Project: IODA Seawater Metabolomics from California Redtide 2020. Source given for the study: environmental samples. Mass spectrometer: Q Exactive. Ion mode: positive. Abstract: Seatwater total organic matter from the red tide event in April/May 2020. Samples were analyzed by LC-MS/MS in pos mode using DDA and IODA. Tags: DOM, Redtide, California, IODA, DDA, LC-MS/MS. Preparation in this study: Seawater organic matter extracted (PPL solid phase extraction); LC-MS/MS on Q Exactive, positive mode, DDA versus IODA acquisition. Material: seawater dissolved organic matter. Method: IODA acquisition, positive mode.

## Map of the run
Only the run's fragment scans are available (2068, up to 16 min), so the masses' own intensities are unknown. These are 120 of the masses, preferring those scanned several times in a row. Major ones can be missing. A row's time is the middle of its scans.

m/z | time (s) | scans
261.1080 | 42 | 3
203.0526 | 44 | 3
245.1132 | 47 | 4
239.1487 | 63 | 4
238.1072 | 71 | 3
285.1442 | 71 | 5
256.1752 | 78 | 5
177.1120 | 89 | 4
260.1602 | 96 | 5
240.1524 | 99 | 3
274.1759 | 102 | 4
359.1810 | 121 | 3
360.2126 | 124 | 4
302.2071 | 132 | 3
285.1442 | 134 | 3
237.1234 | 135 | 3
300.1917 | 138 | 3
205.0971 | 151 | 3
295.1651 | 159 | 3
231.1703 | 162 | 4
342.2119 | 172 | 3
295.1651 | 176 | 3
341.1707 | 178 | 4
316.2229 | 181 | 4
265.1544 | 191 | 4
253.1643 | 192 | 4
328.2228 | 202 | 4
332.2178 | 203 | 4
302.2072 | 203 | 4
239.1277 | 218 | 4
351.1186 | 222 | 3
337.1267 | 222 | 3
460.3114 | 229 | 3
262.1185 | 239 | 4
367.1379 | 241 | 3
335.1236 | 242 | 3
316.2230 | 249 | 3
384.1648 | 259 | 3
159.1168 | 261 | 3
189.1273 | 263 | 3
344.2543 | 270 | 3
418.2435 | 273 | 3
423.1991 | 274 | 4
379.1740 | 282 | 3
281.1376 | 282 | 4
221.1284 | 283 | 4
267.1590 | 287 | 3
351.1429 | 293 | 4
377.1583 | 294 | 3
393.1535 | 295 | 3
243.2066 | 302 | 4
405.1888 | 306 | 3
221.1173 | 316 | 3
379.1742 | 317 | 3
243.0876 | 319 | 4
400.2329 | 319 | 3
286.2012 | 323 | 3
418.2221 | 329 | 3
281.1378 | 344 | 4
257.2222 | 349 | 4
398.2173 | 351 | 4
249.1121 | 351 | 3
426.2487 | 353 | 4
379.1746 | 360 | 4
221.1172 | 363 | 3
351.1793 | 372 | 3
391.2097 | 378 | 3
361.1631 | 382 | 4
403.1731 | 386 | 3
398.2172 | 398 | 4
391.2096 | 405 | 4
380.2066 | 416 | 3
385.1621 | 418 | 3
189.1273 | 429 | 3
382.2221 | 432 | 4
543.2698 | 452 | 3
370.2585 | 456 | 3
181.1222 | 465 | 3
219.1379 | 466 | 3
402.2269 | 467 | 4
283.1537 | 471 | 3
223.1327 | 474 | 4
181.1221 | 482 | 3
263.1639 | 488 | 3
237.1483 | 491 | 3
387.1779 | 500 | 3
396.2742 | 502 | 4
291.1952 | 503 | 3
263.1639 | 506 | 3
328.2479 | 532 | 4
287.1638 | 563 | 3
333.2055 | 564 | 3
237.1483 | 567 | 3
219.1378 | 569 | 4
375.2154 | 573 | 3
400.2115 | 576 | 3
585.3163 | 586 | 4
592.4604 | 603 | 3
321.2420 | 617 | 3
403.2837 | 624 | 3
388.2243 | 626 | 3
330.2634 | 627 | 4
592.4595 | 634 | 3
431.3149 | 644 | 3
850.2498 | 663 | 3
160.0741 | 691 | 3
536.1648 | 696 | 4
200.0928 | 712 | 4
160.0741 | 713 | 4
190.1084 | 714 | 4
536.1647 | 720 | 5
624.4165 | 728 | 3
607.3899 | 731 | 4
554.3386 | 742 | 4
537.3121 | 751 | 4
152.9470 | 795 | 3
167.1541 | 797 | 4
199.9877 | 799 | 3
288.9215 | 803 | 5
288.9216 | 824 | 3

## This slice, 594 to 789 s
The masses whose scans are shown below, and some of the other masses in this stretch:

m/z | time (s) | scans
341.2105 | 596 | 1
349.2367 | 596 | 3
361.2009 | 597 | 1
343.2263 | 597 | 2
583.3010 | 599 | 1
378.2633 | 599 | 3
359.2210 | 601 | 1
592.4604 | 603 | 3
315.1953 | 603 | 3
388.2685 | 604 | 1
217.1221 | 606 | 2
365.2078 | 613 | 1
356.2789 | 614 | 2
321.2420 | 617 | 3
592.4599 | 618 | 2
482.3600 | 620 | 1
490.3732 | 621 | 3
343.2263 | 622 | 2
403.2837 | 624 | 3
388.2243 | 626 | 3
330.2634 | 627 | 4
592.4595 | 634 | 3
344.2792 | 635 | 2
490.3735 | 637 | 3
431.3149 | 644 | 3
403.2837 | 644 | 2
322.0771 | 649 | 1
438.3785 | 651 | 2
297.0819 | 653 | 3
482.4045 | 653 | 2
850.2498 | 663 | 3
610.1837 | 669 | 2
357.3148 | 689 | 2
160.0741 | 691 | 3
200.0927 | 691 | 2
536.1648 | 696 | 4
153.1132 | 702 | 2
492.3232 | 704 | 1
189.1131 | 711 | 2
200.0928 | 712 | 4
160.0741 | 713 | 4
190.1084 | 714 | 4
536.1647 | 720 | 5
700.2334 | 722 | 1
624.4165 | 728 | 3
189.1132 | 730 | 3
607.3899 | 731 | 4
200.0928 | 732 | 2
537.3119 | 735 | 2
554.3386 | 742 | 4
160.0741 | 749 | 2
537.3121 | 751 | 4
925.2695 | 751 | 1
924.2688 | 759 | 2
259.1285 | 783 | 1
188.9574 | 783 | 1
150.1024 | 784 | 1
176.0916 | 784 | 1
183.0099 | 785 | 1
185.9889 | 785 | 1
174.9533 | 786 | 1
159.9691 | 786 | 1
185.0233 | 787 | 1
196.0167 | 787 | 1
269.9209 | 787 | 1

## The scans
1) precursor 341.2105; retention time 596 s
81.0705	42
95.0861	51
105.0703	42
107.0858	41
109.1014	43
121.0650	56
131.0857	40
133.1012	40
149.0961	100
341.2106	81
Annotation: The ion is C22H29O3+. Estimated probability 1.00.
Peak formulas, by exact mass:
341.2106 = C22H29O3+ precursor
149.0961 = C10H13O+
121.0650 = C8H9O+
109.1014 = C8H13+
107.0858 = C8H11+
105.0703 = C8H9+
95.0861 = C7H11+
81.0705 = C6H9+
Ranked candidates for C22H30O4 [M+H-H2O]+:
Canrenoic acid, CC12CCC(=O)C=C1C=CC1C2CCC2(C)C1CCC2(O)CCC(=O)O 0.12
not listed 0.88

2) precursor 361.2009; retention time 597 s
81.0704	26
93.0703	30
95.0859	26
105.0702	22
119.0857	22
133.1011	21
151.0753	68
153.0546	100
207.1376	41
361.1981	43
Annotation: The ion is C21H29O5+. Estimated probability 1.00.
Peak formulas, by exact mass:
361.1981 = C21H29O5+ precursor
207.1376 = C13H19O2+
153.0546 = C8H9O3+
151.0753 = C9H11O2+
119.0857 = C9H11+
105.0702 = C8H9+
95.0859 = C7H11+
93.0703 = C7H9+
81.0704 = C6H9+

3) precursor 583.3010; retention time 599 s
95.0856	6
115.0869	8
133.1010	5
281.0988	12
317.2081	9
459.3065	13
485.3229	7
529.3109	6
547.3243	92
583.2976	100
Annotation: Mass differences fit HCl to 547.3243. By mass alone: 115.0869 C5H11N2O+, 95.0856 C7H11+. No formula scored well. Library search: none.

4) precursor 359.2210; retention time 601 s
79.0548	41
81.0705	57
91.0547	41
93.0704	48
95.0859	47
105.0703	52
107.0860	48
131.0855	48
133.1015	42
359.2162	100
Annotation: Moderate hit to Canrenoic acid, CC12CCC(=O)C=C1C=CC1C2CCC2(C)C1CCC2(O)CCC(=O)O; C22H30O4 as [M+H]+. The formula is firmer than the structure. Compound class: Steroids and steroid derivatives.
Peak formulas, by exact mass:
107.0860 = C8H11+
105.0703 = C8H9+
95.0859 = C7H11+
93.0704 = C7H9+
91.0547 = C7H7+
81.0705 = C6H9+
79.0548 = C6H7+

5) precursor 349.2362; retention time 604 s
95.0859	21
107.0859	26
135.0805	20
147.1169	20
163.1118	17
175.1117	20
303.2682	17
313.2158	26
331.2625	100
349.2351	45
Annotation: The ion is C21H33O4+. Estimated probability 1.00.
Peak formulas, by exact mass:
349.2351 = C21H33O4+ precursor
313.2158 = C21H29O2+ (loss of 2 H2O)
175.1117 = C12H15O+
163.1118 = C11H15O+
147.1169 = C11H15+
107.0859 = C8H11+
95.0859 = C7H11+

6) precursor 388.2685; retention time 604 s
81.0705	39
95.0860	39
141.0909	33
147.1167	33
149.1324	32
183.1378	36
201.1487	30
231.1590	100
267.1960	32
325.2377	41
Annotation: Ion C20H38NO6+, likely [M+NH4]+ of C20H34O6; structure open. Estimated probability 0.78.
Peak formulas, by exact mass:
325.2377 = C19H33O4+ (loss of CH5NO2)
267.1960 = C16H27O3+
231.1590 = C12H23O4+
201.1487 = C11H21O3+
183.1378 = C11H19O2+
149.1324 = C11H17+
147.1167 = C11H15+
141.0909 = C8H13O2+
95.0860 = C7H11+
81.0705 = C6H9+

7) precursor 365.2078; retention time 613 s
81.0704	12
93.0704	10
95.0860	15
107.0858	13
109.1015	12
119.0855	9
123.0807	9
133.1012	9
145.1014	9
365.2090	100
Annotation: Ion C22H30NaO3+, likely [M+Na]+ of C22H30O3; structure open. This ion alone may not settle the call. Estimated probability 0.80.
Peak formulas, by exact mass:
365.2090 = C22H30NaO3+ precursor
123.0807 = C8H11O+
119.0855 = C9H11+
109.1015 = C8H13+
107.0858 = C8H11+
95.0860 = C7H11+
93.0704 = C7H9+
81.0704 = C6H9+

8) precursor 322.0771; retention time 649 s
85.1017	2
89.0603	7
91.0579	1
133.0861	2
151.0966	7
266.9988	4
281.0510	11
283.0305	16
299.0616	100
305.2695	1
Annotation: By mass alone: 89.0603 C4H9O2+. No formula scored well. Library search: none.

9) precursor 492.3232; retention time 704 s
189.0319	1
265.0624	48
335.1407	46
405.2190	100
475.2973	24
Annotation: Ion formula probably C28H47NO4P+. This ion alone may not settle the call. Estimated probability 0.82.
Peak formulas, by exact mass:
475.2973 = C28H44O4P+ (loss of NH3)
405.2190 = C23H34O4P+ (loss of C5H13N)
335.1407 = C18H24O4P+
265.0624 = C13H14O4P+

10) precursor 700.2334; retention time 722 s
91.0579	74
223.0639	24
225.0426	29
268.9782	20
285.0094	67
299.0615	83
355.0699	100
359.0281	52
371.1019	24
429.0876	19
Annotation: Reads as siloxane background ion. Estimated probability 0.95.

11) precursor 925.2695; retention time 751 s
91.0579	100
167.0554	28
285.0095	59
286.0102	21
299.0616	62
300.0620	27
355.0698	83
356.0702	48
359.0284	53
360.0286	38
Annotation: Reads as siloxane background ion. Estimated probability 0.95.

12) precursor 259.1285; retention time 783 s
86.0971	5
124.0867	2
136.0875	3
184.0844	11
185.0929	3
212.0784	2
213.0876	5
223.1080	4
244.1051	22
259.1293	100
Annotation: Ion C11H19N2O5+, likely [M+H]+ of C11H18N2O5; structure open. A better scan would help confirm this. Estimated probability 0.93.
Peak formulas, by exact mass:
259.1293 = C11H19N2O5+ precursor
244.1051 = C10H16N2O5+•
223.1080 = C11H15N2O3+ (loss of 2 H2O)
213.0876 = C9H13N2O4+ (loss of C2H6O)
185.0929 = C8H13N2O3+ (loss of C3H6O2)
184.0844 = C8H12N2O3+•
136.0875 = C9H12O+•
86.0971 = C5H12N+
Ranked candidates for C11H18N2O5 [M+H]+:
aplysiapalythine C, CN=C1CC(O)(CO)CC(NCC(=O)O)=C1OC 0.26
COC1=C(NC=C(O)CO)CC(O)(CO)CC1=N (in silico) 0.06
not listed 0.68

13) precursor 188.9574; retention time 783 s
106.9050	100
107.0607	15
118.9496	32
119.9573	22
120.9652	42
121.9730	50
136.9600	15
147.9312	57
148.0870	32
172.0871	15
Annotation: Reads as inorganic or metal-containing ion. Estimated probability 0.80.

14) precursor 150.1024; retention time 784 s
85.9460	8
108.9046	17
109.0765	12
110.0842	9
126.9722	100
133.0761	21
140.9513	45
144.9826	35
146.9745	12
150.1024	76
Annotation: Ion formula probably C8H12N3+. The call may need more than this one scan. Some main peaks are unassigned, so the spectrum may be mixed.

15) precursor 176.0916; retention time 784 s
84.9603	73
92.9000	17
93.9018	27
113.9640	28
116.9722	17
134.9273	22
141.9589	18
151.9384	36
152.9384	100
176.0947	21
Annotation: Ion C7H14NO4+, likely [M+H]+ of C7H13NO4; structure open. Some main peaks are unassigned, so the spectrum may be mixed.

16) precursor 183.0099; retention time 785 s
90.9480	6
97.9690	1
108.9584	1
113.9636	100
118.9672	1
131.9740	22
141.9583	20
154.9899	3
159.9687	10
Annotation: Reads as inorganic or metal-containing ion. Estimated probability 0.80.

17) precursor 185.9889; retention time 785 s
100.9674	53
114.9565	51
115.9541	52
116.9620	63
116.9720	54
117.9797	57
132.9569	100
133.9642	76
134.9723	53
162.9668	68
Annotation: Reads as inorganic or metal-containing ion. Estimated probability 0.80.

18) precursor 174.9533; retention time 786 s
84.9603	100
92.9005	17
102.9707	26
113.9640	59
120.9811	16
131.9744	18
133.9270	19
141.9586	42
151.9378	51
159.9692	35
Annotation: Reads as inorganic or metal-containing ion. Estimated probability 0.80.

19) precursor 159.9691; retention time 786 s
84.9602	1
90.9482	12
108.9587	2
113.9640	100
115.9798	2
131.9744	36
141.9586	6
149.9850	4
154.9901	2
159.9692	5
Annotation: Reads as inorganic or metal-containing ion. Estimated probability 0.80.

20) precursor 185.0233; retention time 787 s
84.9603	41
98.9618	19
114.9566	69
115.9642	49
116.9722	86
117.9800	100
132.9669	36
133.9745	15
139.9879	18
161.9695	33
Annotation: Reads as inorganic or metal-containing ion. Estimated probability 0.80.

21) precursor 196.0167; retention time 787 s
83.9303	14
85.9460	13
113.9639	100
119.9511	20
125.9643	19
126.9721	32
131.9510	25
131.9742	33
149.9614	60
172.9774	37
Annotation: Reads as inorganic or metal-containing ion. Estimated probability 0.80.

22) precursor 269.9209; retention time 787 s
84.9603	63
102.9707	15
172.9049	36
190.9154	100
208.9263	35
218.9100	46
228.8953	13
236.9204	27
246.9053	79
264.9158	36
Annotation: Reads as inorganic or metal-containing ion. Estimated probability 0.80.

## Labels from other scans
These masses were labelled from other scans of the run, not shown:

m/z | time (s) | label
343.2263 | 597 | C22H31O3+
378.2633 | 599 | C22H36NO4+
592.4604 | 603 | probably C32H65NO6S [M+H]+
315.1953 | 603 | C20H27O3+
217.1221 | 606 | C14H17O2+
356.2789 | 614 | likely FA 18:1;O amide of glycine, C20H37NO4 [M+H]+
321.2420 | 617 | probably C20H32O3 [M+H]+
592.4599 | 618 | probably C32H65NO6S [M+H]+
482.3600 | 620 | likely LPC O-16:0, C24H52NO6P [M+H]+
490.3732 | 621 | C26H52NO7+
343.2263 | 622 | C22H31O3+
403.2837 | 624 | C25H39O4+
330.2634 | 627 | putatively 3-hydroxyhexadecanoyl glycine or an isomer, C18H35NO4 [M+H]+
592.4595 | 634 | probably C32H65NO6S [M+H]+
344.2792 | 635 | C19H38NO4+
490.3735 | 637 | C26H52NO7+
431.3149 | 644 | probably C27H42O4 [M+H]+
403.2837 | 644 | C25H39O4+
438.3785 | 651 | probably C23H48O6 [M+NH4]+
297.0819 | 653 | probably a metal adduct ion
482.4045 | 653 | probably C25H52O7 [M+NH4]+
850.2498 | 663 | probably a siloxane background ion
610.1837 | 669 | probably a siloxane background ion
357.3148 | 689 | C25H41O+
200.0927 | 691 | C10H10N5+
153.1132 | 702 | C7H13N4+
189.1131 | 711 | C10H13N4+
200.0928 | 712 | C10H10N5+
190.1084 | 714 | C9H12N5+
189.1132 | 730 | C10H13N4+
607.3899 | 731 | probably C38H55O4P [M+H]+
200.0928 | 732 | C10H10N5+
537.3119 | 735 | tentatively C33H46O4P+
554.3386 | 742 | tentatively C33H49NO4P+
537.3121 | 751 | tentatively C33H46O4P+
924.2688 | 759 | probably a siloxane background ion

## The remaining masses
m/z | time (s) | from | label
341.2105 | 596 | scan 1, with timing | probably [M+H-H2O]+ of the molecule that gives 359.2210 (tentatively Canrenoic acid or an isomer)
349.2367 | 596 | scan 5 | C21H33O4+
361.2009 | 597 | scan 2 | C21H29O5+
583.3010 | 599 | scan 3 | unassigned
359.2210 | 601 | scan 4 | tentatively Canrenoic acid or an isomer, C22H30O4 [M+H]+
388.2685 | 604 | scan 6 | probably C20H34O6 [M+NH4]+
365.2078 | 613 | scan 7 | probably C22H30O3 [M+Na]+
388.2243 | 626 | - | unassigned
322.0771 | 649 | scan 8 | unassigned
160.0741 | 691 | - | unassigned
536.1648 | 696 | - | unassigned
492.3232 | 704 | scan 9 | tentatively C28H47NO4P+
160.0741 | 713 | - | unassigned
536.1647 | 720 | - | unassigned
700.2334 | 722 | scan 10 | probably a siloxane background ion
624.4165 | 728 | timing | probably [M+NH4]+ of the molecule that gives 607.3899 (C38H55O4P)
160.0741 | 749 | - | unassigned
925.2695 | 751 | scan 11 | probably a siloxane background ion
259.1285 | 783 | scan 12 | probably C11H18N2O5 [M+H]+
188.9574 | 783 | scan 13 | probably an inorganic or metal-containing ion
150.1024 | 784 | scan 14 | tentatively C8H12N3+ (the spectrum may be mixed)
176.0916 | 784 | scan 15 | probably C7H13NO4 [M+H]+ (the spectrum may be mixed)
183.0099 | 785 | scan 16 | probably an inorganic or metal-containing ion
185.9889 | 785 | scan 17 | probably an inorganic or metal-containing ion
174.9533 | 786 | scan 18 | probably an inorganic or metal-containing ion
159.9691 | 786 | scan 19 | probably an inorganic or metal-containing ion
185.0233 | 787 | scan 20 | probably an inorganic or metal-containing ion
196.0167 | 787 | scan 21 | probably an inorganic or metal-containing ion
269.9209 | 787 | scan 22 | probably an inorganic or metal-containing ion

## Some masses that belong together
- At 601 s, 2 masses probably come from one molecule, tentatively Canrenoic acid or an isomer (C22H30O4): 359.2210 [M+H]+ and 341.2105 [M+H-H2O]+.
- At 731 s, 2 masses probably come from one molecule, C38H55O4P: 607.3899 [M+H]+ and 624.4165 [M+NH4]+.